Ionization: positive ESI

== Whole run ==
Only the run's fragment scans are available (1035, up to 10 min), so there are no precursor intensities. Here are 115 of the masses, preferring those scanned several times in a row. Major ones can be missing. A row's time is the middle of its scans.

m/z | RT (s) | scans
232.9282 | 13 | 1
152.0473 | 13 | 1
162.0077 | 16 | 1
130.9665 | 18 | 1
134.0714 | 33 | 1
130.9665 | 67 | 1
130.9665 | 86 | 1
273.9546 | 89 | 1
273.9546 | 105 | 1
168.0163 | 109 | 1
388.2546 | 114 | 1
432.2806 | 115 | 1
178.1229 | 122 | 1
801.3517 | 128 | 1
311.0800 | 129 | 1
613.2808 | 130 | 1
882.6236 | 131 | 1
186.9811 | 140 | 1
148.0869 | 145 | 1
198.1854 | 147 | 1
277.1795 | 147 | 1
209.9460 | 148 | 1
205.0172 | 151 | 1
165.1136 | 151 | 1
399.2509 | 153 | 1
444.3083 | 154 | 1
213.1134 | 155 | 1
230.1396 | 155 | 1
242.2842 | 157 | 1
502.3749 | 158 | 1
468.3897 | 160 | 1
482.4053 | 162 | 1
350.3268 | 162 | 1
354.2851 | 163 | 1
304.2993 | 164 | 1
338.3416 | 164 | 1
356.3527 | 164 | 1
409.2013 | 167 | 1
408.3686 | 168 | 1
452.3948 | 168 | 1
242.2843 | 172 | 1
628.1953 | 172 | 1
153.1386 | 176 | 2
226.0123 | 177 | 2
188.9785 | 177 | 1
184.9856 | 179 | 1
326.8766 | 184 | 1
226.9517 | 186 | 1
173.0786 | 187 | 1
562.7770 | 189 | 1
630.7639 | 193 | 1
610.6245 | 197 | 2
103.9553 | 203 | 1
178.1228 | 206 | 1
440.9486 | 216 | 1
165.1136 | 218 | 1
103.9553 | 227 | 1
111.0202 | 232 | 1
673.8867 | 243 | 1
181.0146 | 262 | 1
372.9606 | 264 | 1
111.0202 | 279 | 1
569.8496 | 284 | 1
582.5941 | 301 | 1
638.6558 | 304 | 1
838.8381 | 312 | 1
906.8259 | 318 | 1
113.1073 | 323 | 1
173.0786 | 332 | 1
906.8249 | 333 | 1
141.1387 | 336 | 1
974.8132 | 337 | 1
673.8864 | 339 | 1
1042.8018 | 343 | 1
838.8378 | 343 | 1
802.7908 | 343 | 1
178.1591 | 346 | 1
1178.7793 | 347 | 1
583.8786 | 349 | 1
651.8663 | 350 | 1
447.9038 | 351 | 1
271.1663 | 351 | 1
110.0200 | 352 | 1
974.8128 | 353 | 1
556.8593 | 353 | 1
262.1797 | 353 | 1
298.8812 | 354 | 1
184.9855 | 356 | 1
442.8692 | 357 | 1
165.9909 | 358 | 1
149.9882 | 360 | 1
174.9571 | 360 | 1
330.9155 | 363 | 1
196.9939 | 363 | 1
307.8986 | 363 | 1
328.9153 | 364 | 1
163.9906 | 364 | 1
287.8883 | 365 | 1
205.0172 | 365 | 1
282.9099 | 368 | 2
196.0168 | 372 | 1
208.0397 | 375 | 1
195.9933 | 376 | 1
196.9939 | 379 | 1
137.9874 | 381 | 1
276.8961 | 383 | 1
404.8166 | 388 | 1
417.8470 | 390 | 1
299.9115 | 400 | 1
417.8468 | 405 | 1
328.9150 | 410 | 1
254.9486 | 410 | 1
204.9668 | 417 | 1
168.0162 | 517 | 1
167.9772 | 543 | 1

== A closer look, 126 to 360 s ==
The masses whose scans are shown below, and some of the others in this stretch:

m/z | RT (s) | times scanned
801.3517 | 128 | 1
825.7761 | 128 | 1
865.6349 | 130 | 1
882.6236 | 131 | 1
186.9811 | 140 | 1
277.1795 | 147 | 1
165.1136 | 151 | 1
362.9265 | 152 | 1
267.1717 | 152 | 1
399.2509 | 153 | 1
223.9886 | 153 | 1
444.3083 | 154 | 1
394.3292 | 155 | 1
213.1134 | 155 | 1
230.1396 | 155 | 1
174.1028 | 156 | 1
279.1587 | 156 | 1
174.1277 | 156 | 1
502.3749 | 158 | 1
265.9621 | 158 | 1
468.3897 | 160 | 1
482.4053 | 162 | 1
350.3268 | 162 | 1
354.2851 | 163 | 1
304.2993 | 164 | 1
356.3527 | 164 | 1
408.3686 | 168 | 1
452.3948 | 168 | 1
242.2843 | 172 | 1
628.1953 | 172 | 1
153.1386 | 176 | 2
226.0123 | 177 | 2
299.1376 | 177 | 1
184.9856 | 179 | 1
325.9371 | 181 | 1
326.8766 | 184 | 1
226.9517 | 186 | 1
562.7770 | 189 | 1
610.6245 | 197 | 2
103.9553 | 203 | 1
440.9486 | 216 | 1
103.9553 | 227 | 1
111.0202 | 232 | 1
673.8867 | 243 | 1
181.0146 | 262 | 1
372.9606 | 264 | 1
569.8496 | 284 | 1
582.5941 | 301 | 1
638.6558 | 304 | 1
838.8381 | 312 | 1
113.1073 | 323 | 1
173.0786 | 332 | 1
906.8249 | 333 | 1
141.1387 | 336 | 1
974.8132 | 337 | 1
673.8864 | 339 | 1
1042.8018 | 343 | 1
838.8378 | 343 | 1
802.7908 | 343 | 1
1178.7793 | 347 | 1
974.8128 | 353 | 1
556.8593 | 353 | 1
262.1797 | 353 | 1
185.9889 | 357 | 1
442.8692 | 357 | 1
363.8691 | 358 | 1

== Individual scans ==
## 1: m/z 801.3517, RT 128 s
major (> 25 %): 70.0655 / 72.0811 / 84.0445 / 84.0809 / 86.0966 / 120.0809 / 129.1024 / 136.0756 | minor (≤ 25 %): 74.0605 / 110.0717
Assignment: Not annotated.

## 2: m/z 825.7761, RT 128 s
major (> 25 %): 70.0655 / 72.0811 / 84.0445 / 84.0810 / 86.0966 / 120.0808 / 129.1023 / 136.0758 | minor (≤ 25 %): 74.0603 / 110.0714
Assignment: Unassigned.

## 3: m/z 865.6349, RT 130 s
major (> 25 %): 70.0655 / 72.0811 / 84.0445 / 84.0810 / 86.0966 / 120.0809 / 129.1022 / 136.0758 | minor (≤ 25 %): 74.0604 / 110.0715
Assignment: Not annotated.

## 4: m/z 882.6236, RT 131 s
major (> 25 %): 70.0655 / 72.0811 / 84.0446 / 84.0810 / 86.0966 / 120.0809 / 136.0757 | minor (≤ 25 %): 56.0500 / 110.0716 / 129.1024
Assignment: Unknown.

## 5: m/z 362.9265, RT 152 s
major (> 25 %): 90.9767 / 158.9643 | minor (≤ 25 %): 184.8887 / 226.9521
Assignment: Reads as salt cluster ion. Estimated probability 0.80.

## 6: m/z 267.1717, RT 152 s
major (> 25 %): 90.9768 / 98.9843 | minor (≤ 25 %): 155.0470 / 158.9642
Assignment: Peaks explained: 155.0470 C4H12O4P+, 98.9843 H4O4P+. [M+H]+ of C12H27O4P, probably Tributyl phosphate, CCCCOP(=O)(OCCCC)OCCCC. Estimated probability 0.74.
Possible structures for C12H27O4P [M+H]+ (probability): Tributyl phosphate, CCCCOP(=O)(OCCCC)OCCCC, p=0.74 | none of these, p=0.26

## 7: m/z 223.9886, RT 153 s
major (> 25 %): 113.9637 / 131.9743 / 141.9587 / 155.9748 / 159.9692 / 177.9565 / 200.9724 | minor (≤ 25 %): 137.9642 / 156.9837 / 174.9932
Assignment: Reads as inorganic or metal-containing ion. Estimated probability 0.80.

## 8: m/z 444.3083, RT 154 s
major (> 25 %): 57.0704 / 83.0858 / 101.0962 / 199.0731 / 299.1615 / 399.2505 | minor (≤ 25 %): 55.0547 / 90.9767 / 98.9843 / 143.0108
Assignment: Mass differences fit C2H7N to 399.2505. Assigned ions: 299.1615 C12H28O6P+, 199.0731 C6H16O5P+, 57.0704 C4H9+. Ion C20H47NO7P+, likely [M+NH4]+ of C20H43O7P; structure open. Estimated probability 0.88.

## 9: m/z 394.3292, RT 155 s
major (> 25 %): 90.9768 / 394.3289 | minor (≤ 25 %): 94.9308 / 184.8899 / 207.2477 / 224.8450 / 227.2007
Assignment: Ion formula C22H45NNaO3+; adduct and structure open. Another ion of the same compound would help confirm this.

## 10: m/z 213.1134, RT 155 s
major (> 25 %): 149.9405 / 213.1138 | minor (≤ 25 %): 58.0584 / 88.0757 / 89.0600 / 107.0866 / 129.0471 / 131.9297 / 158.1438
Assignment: Not annotated.

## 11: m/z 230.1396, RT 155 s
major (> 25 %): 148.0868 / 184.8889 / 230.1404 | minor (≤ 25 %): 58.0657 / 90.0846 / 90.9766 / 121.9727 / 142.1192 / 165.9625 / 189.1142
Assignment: No confident match or formula.

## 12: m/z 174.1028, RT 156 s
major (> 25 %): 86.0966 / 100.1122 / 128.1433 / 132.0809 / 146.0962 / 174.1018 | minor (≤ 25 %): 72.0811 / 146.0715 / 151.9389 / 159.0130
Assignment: Ion formula probably C10H12N3+. A better scan would help confirm this.

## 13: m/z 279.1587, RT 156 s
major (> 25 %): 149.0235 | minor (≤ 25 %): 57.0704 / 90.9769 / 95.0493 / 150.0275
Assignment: Tentative formulas, best first: C16H23O4+, score 0.75. The first would be C16H22O4 as [M+H]+. Under C16H23O4+: assigned ions: 149.0235 C8H5O3+, 95.0493 C6H7O+, 57.0704 C4H9+.

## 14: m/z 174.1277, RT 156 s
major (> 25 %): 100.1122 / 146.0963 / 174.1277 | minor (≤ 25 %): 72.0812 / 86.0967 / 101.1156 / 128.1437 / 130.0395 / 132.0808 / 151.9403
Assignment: Mass differences fit C2H4 to 146.0963, C3H6 to 132.0808. Fragment formulas: 146.0963 C10H12N+, 132.0808 C9H10N+, 86.0967 C5H12N+, 72.0812 C4H10N+. Ion formula C12H16N+; adduct and structure open.

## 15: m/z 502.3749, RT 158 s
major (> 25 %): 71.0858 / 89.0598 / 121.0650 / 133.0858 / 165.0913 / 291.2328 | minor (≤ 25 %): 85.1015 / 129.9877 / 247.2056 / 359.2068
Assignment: Fragments: 121.0650 C8H9O+, 71.0858 C5H11+. Ion C27H52NO7+, likely [M+NH4]+ of C27H48O7; structure open. Estimated probability 0.95. Likely class: Benzene and substituted derivatives.
Possible structures for C27H48O7 [M+NH4]+ (probability): CCCCCCC(C)(C)c1ccc(OCCOCCOCCOCCOCCOCCO)cc1, p=0.21 | CCCCCCCCCc1ccc(OCCOCCOCCOCCOCCOCCO)cc1, p=0.14 | none of these, p=0.65

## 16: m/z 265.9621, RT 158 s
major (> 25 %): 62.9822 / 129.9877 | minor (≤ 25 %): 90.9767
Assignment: Reads as inorganic or metal-containing ion. Estimated probability 0.80.

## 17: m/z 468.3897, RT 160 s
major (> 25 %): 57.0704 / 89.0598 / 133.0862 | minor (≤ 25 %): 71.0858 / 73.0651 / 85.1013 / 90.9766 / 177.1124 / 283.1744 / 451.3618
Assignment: Fragment formulas: 71.0858 C5H11+, 57.0704 C4H9+. Tentatively Hexaethylene glycol monododecyl ether, CCCCCCCCCCCCOCCOCCOCCOCCOCCOCCO or a related isomer (C24H50O7, [M+NH4]+). Estimated probability 0.53.
Possible structures for C24H50O7 [M+NH4]+ (probability): Hexaethylene glycol monododecyl ether, CCCCCCCCCCCCOCCOCCOCCOCCOCCOCCO, p=0.34 | none of these, p=0.66

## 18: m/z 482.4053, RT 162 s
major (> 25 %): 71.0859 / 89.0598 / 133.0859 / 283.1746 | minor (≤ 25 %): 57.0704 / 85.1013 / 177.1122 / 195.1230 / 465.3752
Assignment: Assigned ions: 283.1746 C12H27O7+, 85.1013 C6H13+, 71.0859 C5H11+, 57.0704 C4H9+. Ion C25H56NO7+, likely [M+NH4]+ of C25H52O7; structure open. Estimated probability 0.90. Likely class: Organooxygen compounds.
Possible structures for C25H52O7 [M+NH4]+ (probability): CCCCCCCCCCCCCOCCOCCOCCOCCOCCOCCO, p=0.28 | CCCCCCCCCCCC(C)OCCOCCOCCOCCOCCOCCO (in silico), p=0.06 | none of these, p=0.66

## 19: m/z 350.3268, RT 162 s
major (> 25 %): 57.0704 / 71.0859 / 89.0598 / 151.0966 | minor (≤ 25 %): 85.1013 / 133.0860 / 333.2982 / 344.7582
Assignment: Fragments: 151.0966 C6H15O4+, 71.0859 C5H11+. Tentatively 2-[2-(2-tridecoxyethoxy)ethoxy]ethanol, CCCCCCCCCCCCCOCCOCCOCCO or a related isomer (C19H40O4, [M+NH4]+). Estimated probability 0.52. Likely class: Organooxygen compounds.
Possible structures for C19H40O4 [M+NH4]+ (probability): 2-[2-(2-tridecoxyethoxy)ethoxy]ethanol, CCCCCCCCCCCCCOCCOCCOCCO, p=0.35 | 2-[2-[2-(11-methyldodecoxy)ethoxy]ethoxy]ethanol, CC(C)CCCCCCCCCCOCCOCCOCCO, p=0.07 | none of these, p=0.58

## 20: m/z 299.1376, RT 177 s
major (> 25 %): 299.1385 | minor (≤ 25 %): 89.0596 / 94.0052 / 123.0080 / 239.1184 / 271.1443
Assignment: Tentative formulas, best first: C17H19N2O3+, score 0.33.

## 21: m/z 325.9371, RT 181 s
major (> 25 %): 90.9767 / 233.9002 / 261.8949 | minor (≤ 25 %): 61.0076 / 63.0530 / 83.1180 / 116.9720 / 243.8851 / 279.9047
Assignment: Reads as inorganic or metal-containing ion. Estimated probability 0.80.

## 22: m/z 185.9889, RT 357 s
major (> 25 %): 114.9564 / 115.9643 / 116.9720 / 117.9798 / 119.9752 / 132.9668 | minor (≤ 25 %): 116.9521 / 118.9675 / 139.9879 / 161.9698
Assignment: Reads as inorganic or metal-containing ion. Estimated probability 0.80.

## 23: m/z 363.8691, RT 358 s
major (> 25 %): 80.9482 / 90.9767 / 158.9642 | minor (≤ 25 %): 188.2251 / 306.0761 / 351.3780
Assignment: Reads as inorganic or metal-containing ion. Estimated probability 0.65.

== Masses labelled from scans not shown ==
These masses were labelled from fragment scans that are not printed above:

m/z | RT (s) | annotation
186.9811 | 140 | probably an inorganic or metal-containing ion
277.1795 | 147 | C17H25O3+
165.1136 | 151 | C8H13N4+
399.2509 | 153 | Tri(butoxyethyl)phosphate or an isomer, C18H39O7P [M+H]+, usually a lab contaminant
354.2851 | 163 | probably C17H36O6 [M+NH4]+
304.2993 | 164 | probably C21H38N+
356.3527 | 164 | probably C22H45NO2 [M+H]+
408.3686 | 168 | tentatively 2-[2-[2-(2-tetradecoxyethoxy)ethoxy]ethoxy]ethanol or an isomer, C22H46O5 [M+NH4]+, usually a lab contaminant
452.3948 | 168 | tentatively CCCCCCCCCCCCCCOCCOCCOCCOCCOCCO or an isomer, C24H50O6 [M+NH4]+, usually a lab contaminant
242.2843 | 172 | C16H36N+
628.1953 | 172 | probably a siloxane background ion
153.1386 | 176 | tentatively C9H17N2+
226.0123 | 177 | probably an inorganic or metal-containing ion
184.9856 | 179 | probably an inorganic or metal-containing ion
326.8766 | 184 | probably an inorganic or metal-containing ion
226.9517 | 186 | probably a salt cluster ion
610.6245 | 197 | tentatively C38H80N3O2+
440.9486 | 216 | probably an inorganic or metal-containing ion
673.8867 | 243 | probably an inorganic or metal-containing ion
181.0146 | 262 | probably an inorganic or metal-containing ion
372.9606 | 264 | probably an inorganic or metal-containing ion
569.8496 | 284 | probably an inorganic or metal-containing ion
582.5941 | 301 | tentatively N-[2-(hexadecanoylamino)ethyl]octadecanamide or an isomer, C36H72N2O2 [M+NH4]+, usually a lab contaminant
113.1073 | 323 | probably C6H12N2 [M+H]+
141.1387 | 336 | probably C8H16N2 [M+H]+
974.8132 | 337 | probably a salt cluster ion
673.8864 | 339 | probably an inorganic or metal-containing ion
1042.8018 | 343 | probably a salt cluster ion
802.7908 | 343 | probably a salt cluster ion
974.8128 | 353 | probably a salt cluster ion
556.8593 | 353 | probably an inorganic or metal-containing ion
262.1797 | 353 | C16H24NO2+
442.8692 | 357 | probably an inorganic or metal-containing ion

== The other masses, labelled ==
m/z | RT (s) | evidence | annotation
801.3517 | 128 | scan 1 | no label
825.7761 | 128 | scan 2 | no label
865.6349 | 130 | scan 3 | no label
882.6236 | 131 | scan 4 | no label
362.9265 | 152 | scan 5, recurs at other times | probably a salt cluster ion (perhaps background, or a peak's tail)
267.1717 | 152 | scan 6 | likely Tributyl phosphate, C12H27O4P [M+H]+, usually a lab contaminant
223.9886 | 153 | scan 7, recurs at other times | probably an inorganic or metal-containing ion (perhaps background, or a peak's tail)
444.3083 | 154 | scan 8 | probably C20H43O7P [M+NH4]+
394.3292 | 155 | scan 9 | probably C22H45NNaO3+
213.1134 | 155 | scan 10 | no label
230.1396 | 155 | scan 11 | no label
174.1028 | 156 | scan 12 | tentatively C10H12N3+
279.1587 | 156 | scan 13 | no label
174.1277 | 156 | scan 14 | probably C12H16N+
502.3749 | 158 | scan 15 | probably C27H48O7 [M+NH4]+
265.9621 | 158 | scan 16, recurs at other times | probably an inorganic or metal-containing ion (perhaps background, or a peak's tail)
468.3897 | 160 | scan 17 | tentatively Hexaethylene glycol monododecyl ether or an isomer, C24H50O7 [M+NH4]+, usually a lab contaminant
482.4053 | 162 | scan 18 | probably C25H52O7 [M+NH4]+
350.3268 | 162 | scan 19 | tentatively 2-[2-(2-tridecoxyethoxy)ethoxy]ethanol or an isomer, C19H40O4 [M+NH4]+, usually a lab contaminant
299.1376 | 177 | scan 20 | no label
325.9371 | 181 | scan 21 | probably an inorganic or metal-containing ion
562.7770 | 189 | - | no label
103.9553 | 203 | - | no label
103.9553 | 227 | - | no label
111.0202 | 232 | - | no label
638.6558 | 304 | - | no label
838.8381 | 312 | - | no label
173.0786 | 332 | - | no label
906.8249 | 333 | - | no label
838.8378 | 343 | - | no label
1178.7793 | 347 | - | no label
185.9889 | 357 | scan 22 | probably an inorganic or metal-containing ion
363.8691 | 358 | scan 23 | probably an inorganic or metal-containing ion